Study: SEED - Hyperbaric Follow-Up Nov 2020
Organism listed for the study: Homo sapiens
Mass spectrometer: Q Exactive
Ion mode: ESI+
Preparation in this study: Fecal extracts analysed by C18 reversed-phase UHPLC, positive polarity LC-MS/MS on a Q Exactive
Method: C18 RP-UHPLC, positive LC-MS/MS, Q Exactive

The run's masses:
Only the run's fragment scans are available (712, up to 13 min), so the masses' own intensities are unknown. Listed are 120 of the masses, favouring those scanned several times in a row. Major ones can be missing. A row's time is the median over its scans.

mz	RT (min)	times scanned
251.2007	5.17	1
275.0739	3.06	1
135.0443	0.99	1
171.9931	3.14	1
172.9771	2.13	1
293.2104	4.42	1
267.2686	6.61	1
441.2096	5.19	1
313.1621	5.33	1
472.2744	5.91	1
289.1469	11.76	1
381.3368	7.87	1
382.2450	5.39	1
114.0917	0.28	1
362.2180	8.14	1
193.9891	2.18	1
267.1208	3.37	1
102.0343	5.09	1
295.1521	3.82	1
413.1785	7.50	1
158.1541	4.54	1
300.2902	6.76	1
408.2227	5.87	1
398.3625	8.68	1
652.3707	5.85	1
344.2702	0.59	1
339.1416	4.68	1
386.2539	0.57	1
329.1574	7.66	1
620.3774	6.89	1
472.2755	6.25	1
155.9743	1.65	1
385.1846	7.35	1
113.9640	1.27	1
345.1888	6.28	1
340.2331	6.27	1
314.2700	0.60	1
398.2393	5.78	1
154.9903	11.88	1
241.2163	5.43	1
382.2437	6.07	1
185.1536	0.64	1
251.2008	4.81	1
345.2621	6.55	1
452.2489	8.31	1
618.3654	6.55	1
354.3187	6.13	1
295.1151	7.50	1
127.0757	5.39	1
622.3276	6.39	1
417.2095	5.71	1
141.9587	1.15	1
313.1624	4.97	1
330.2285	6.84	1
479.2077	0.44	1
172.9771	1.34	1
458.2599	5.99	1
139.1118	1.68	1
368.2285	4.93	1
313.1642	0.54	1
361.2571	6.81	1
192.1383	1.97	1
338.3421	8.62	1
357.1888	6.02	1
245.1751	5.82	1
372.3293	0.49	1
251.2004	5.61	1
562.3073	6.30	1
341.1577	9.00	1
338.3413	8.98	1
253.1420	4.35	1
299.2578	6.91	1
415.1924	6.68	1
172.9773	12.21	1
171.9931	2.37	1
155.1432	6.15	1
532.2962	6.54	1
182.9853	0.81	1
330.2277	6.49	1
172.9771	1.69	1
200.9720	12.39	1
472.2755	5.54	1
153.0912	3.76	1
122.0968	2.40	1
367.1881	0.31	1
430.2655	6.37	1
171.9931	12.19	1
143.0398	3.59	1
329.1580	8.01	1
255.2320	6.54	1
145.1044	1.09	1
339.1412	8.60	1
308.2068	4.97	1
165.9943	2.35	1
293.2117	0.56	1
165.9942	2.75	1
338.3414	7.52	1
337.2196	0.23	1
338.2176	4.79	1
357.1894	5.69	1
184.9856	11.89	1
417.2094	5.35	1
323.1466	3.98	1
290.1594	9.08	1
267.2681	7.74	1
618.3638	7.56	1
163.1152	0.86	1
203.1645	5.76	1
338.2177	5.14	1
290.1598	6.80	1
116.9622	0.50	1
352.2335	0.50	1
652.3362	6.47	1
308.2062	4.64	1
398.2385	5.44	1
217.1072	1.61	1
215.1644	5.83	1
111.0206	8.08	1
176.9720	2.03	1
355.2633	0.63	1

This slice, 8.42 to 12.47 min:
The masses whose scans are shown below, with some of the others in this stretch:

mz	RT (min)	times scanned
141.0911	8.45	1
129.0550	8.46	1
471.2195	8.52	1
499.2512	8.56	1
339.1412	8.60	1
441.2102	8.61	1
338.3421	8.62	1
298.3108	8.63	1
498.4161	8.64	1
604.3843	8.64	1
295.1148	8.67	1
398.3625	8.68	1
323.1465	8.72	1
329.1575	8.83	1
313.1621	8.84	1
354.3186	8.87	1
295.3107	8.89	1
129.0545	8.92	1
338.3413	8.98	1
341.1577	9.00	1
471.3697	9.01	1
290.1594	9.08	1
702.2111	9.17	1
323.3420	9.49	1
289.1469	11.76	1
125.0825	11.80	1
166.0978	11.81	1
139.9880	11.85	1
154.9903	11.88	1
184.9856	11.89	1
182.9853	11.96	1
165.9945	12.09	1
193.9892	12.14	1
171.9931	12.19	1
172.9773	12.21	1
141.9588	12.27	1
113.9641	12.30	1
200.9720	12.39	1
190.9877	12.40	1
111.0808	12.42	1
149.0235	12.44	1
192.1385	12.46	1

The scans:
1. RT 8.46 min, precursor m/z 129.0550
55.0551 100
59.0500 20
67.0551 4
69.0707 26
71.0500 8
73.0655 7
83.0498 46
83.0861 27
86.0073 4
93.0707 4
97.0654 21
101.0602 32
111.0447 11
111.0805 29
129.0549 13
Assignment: Composition C6H9O3+; not identified further. Confidence 1.00. Class: Lactones.
Fragment ions: 55.0551 C4H7+ (C2H2O3 lost) | 59.0500 C3H7O+ (C3H2O2 lost) | 67.0551 C5H7+ (CH2O3 lost) | 71.0500 C4H7O+ (C2H2O2 lost) | 73.0655 C4H9O+ (C2O2 lost) | 83.0498 C5H7O+ (CH2O2 lost) | 101.0602 C5H9O2+ (CO lost) | 111.0447 C6H7O2+ (H2O lost) | 129.0549 C6H9O3+ precursor

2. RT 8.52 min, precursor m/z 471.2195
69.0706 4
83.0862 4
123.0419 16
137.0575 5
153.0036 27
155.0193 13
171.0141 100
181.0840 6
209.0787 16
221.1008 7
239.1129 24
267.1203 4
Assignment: Candidate ion formulas, none certain: C21H36NaO10+ 0.17.

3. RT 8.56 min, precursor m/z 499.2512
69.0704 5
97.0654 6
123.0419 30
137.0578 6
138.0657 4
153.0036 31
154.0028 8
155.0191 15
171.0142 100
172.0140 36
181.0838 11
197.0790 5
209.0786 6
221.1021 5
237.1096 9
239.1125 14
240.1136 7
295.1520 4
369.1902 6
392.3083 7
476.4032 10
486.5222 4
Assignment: Fragments with one fitting formula: 97.0654 C6H9O+. Candidate ion formulas, none certain: C23H40NaO10+ 0.30.

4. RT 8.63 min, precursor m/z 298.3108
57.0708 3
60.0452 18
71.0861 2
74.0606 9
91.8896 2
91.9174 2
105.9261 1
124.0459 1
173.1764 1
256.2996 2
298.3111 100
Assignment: [M+H]+ of C19H39NO; a weak lead is N-heptadecylacetamide, CCCCCCCCCCCCCCCCCNC(C)=O or something close to it. Confidence 0.50. Class: Carboxylic acids and derivatives.
Fragment ions: 57.0708 C4H9+ | 60.0452 C2H6NO+ | 71.0861 C5H11+ | 74.0606 C3H8NO+ | 298.3111 C19H40NO+ precursor
Structure candidates for C19H39NO [M+H]+, most likely first: 23% N-heptadecylacetamide, CCCCCCCCCCCCCCCCCNC(C)=O | 77% not listed

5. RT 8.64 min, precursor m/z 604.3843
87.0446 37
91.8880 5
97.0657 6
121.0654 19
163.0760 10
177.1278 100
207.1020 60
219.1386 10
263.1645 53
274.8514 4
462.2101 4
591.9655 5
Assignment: [M+NH4]+ of C34H50O8, probably Cc1cc(CCC(=O)OCCOCCOCCOC(=O)CCc2cc(C)c(O)c(C(C)(C)C)c2)cc(C(C)(C)C)c1O. Confidence 0.83. Class: Benzene and substituted derivatives.
Fragment ions: 87.0446 C4H7O2+ | 97.0657 C6H9O+ | 121.0654 C8H9O+ | 163.0760 C10H11O2+ | 177.1278 C12H17O+ | 207.1020 C12H15O3+ | 219.1386 C14H19O2+ | 263.1645 C16H23O3+
Structure candidates for C34H50O8 [M+NH4]+, most likely first: 83% Cc1cc(CCC(=O)OCCOCCOCCOC(=O)CCc2cc(C)c(O)c(C(C)(C)C)c2)cc(C(C)(C)C)c1O | 17% not listed

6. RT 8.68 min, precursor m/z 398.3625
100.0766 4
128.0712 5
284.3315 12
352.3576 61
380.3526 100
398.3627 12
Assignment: C24H48NO3+; most likely C24H47NO3 as [M+H]+. No structure assigned. Confidence 0.99.
Fragment ions: 100.0766 C5H10NO+ | 128.0712 C6H10NO2+ | 284.3315 C19H42N+ | 352.3576 C23H46NO+ (CH2O2 lost) | 380.3526 C24H46NO2+ (H2O lost) | 398.3627 C24H48NO3+ precursor
Structure candidates for C24H47NO3 [M+H]+, most likely first: 23% CCCCCCCCCCCCCCCCCCN(C)C(=O)CCCC(=O)O (in silico) | 77% not listed

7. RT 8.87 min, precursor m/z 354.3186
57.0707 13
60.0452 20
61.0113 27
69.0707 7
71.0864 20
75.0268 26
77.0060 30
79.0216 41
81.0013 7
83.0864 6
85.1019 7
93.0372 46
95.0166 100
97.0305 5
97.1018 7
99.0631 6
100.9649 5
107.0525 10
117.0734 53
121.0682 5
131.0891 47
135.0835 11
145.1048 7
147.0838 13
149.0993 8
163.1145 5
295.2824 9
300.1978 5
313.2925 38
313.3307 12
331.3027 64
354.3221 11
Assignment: Fragments with one fitting formula: 97.1018 C7H13+, 85.1019 C6H13+, 83.0864 C6H11+, 71.0864 C5H11+, 69.0707 C5H9+, 60.0452 C2H6NO+, 57.0707 C4H9+.

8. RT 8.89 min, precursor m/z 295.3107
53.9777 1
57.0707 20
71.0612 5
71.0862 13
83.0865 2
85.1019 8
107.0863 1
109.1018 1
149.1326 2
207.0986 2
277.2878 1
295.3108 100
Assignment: C19H39N2+; most likely C19H38N2 as [M+H]+. No structure assigned. Confidence 0.79.
Fragment ions: 57.0707 C4H9+ | 71.0612 C3H7N2+ | 71.0862 C5H11+ | 83.0865 C6H11+ | 85.1019 C6H13+ | 107.0863 C8H11+ | 109.1018 C8H13+ | 149.1326 C11H17+ | 295.3108 C19H39N2+ precursor
Structure candidates for C19H38N2 [M+H]+, most likely first: 13% 3-(hexadecylamino)propanenitrile, CCCCCCCCCCCCCCCCNCCC#N | 4% octadecylcyanamide, CCCCCCCCCCCCCCCCCCNC#N | 83% not listed

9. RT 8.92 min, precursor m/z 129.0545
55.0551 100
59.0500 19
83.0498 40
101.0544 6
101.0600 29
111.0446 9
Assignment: Composition C6H9O3+; not identified further. Confidence 1.00. Class: Lactones. May be an in-source fragment.
Fragment ions: 55.0551 C4H7+ (C2H2O3 lost) | 59.0500 C3H7O+ (C3H2O2 lost) | 83.0498 C5H7O+ (CH2O2 lost) | 101.0600 C5H9O2+ (CO lost) | 111.0446 C6H7O2+ (H2O lost)

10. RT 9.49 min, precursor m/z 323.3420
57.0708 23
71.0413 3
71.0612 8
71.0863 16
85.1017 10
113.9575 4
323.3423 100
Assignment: C21H43N2+; most likely C21H42N2 as [M+H]+. No structure assigned. Confidence 0.88.
Fragment ions: 57.0708 C4H9+ | 71.0612 C3H7N2+ | 71.0863 C5H11+ | 85.1017 C6H13+ | 323.3423 C21H43N2+ precursor
Structure candidates for C21H42N2 [M+H]+, most likely first: 25% 3-(octadecylamino)propanenitrile, CCCCCCCCCCCCCCCCCCNCCC#N | 75% not listed

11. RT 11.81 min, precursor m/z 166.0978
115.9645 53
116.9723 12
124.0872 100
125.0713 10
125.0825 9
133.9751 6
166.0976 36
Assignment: C8H12N3O+; most likely C8H11N3O as [M+H]+. No structure assigned. Confidence 0.90. Class: Organonitrogen compounds. This scan alone may not settle the call.
Fragment ions: 124.0872 C6H10N3+ (C2H2O lost) | 125.0713 C6H9N2O+ (C2H3N lost) | 166.0976 C8H12N3O+ precursor

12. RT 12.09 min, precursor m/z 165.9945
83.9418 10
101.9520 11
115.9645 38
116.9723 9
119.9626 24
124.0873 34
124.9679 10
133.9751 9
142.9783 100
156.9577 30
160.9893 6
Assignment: Reads as inorganic or metal-containing ion. Confidence 0.80.

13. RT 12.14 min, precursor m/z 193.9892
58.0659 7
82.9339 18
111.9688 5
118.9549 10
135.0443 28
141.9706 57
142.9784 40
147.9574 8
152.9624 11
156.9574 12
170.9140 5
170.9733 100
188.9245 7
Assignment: Reads as inorganic or metal-containing ion. Confidence 0.80.

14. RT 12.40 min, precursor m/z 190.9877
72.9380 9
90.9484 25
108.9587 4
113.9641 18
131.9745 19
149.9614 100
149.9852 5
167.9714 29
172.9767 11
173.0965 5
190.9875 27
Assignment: Reads as inorganic or metal-containing ion. Confidence 0.80.

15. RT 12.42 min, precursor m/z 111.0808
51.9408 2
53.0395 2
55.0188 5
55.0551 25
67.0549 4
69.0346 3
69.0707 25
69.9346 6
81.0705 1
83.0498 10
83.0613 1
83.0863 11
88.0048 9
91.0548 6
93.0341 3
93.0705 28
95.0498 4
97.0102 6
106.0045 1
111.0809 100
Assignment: Composition C7H11O+; not identified further. Confidence 1.00.
Fragment ions: 53.0395 C4H5+ (C3H6O lost) | 55.0188 C3H3O+ (C4H8 lost) | 55.0551 C4H7+ (C3H4O lost) | 67.0549 C5H7+ (C2H4O lost) | 69.0346 C4H5O+ (C3H6 lost) | 69.0707 C5H9+ (C2H2O lost) | 81.0705 C6H9+ (CH2O lost) | 83.0498 C5H7O+ (C2H4 lost) | 83.0863 C6H11+ (CO lost) | 93.0705 C7H9+ (H2O lost) | 95.0498 C6H7O+ (CH4 lost) | 111.0809 C7H11O+ precursor
Structure candidates for C7H12O2 [M+H-H2O]+, most likely first: 13% 2-heptenoic acid, CCCCC=CC(=O)O | 6% 5-propyloxolan-2-one, CCCC1CCC(=O)O1 | 81% not listed

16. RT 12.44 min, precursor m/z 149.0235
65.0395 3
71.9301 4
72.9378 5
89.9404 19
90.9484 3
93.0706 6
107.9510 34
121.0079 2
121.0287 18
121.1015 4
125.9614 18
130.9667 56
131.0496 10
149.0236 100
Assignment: Reads as inorganic or metal-containing ion. Confidence 0.80.

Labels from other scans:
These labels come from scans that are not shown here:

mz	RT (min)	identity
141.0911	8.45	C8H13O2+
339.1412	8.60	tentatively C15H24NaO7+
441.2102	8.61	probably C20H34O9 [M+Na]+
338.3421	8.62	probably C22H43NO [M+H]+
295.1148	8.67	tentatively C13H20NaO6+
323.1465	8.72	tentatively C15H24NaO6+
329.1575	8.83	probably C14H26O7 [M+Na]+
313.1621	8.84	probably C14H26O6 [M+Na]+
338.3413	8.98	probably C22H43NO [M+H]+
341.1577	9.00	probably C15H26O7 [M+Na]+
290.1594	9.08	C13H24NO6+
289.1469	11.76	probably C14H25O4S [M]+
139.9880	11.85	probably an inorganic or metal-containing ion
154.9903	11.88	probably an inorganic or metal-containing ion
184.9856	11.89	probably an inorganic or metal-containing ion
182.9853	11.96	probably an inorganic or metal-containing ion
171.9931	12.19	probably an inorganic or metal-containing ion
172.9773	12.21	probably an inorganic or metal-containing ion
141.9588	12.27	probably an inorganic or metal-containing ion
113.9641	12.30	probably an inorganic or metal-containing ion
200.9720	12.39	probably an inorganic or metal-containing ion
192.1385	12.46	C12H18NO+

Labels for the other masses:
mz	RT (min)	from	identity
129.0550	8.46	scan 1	C6H9O3+
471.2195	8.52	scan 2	no label
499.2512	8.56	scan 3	no label
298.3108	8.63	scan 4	tentatively N-heptadecylacetamide or an isomer, C19H39NO [M+H]+
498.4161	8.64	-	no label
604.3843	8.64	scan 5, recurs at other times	likely Cc1cc(CCC(=O)OCCOCCOCCOC(=O)CCc2cc(C)c(O)c(C(C)(C)C)c2)cc(C(C)(C)C)c1O, C34H50O8 [M+NH4]+, usually a lab contaminant (perhaps background, or a peak's tail)
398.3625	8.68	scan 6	probably C24H47NO3 [M+H]+
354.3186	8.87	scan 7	no label
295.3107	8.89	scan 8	probably C19H38N2 [M+H]+
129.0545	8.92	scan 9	C6H9O3+
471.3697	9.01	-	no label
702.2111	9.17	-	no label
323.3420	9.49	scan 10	probably C21H42N2 [M+H]+
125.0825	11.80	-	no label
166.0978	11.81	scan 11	probably C8H11N3O [M+H]+
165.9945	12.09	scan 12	probably an inorganic or metal-containing ion
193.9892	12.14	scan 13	probably an inorganic or metal-containing ion
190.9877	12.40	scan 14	probably an inorganic or metal-containing ion
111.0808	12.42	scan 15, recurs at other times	C7H11O+ (perhaps background, or a peak's tail)
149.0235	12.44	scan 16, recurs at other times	probably an inorganic or metal-containing ion (perhaps background, or a peak's tail)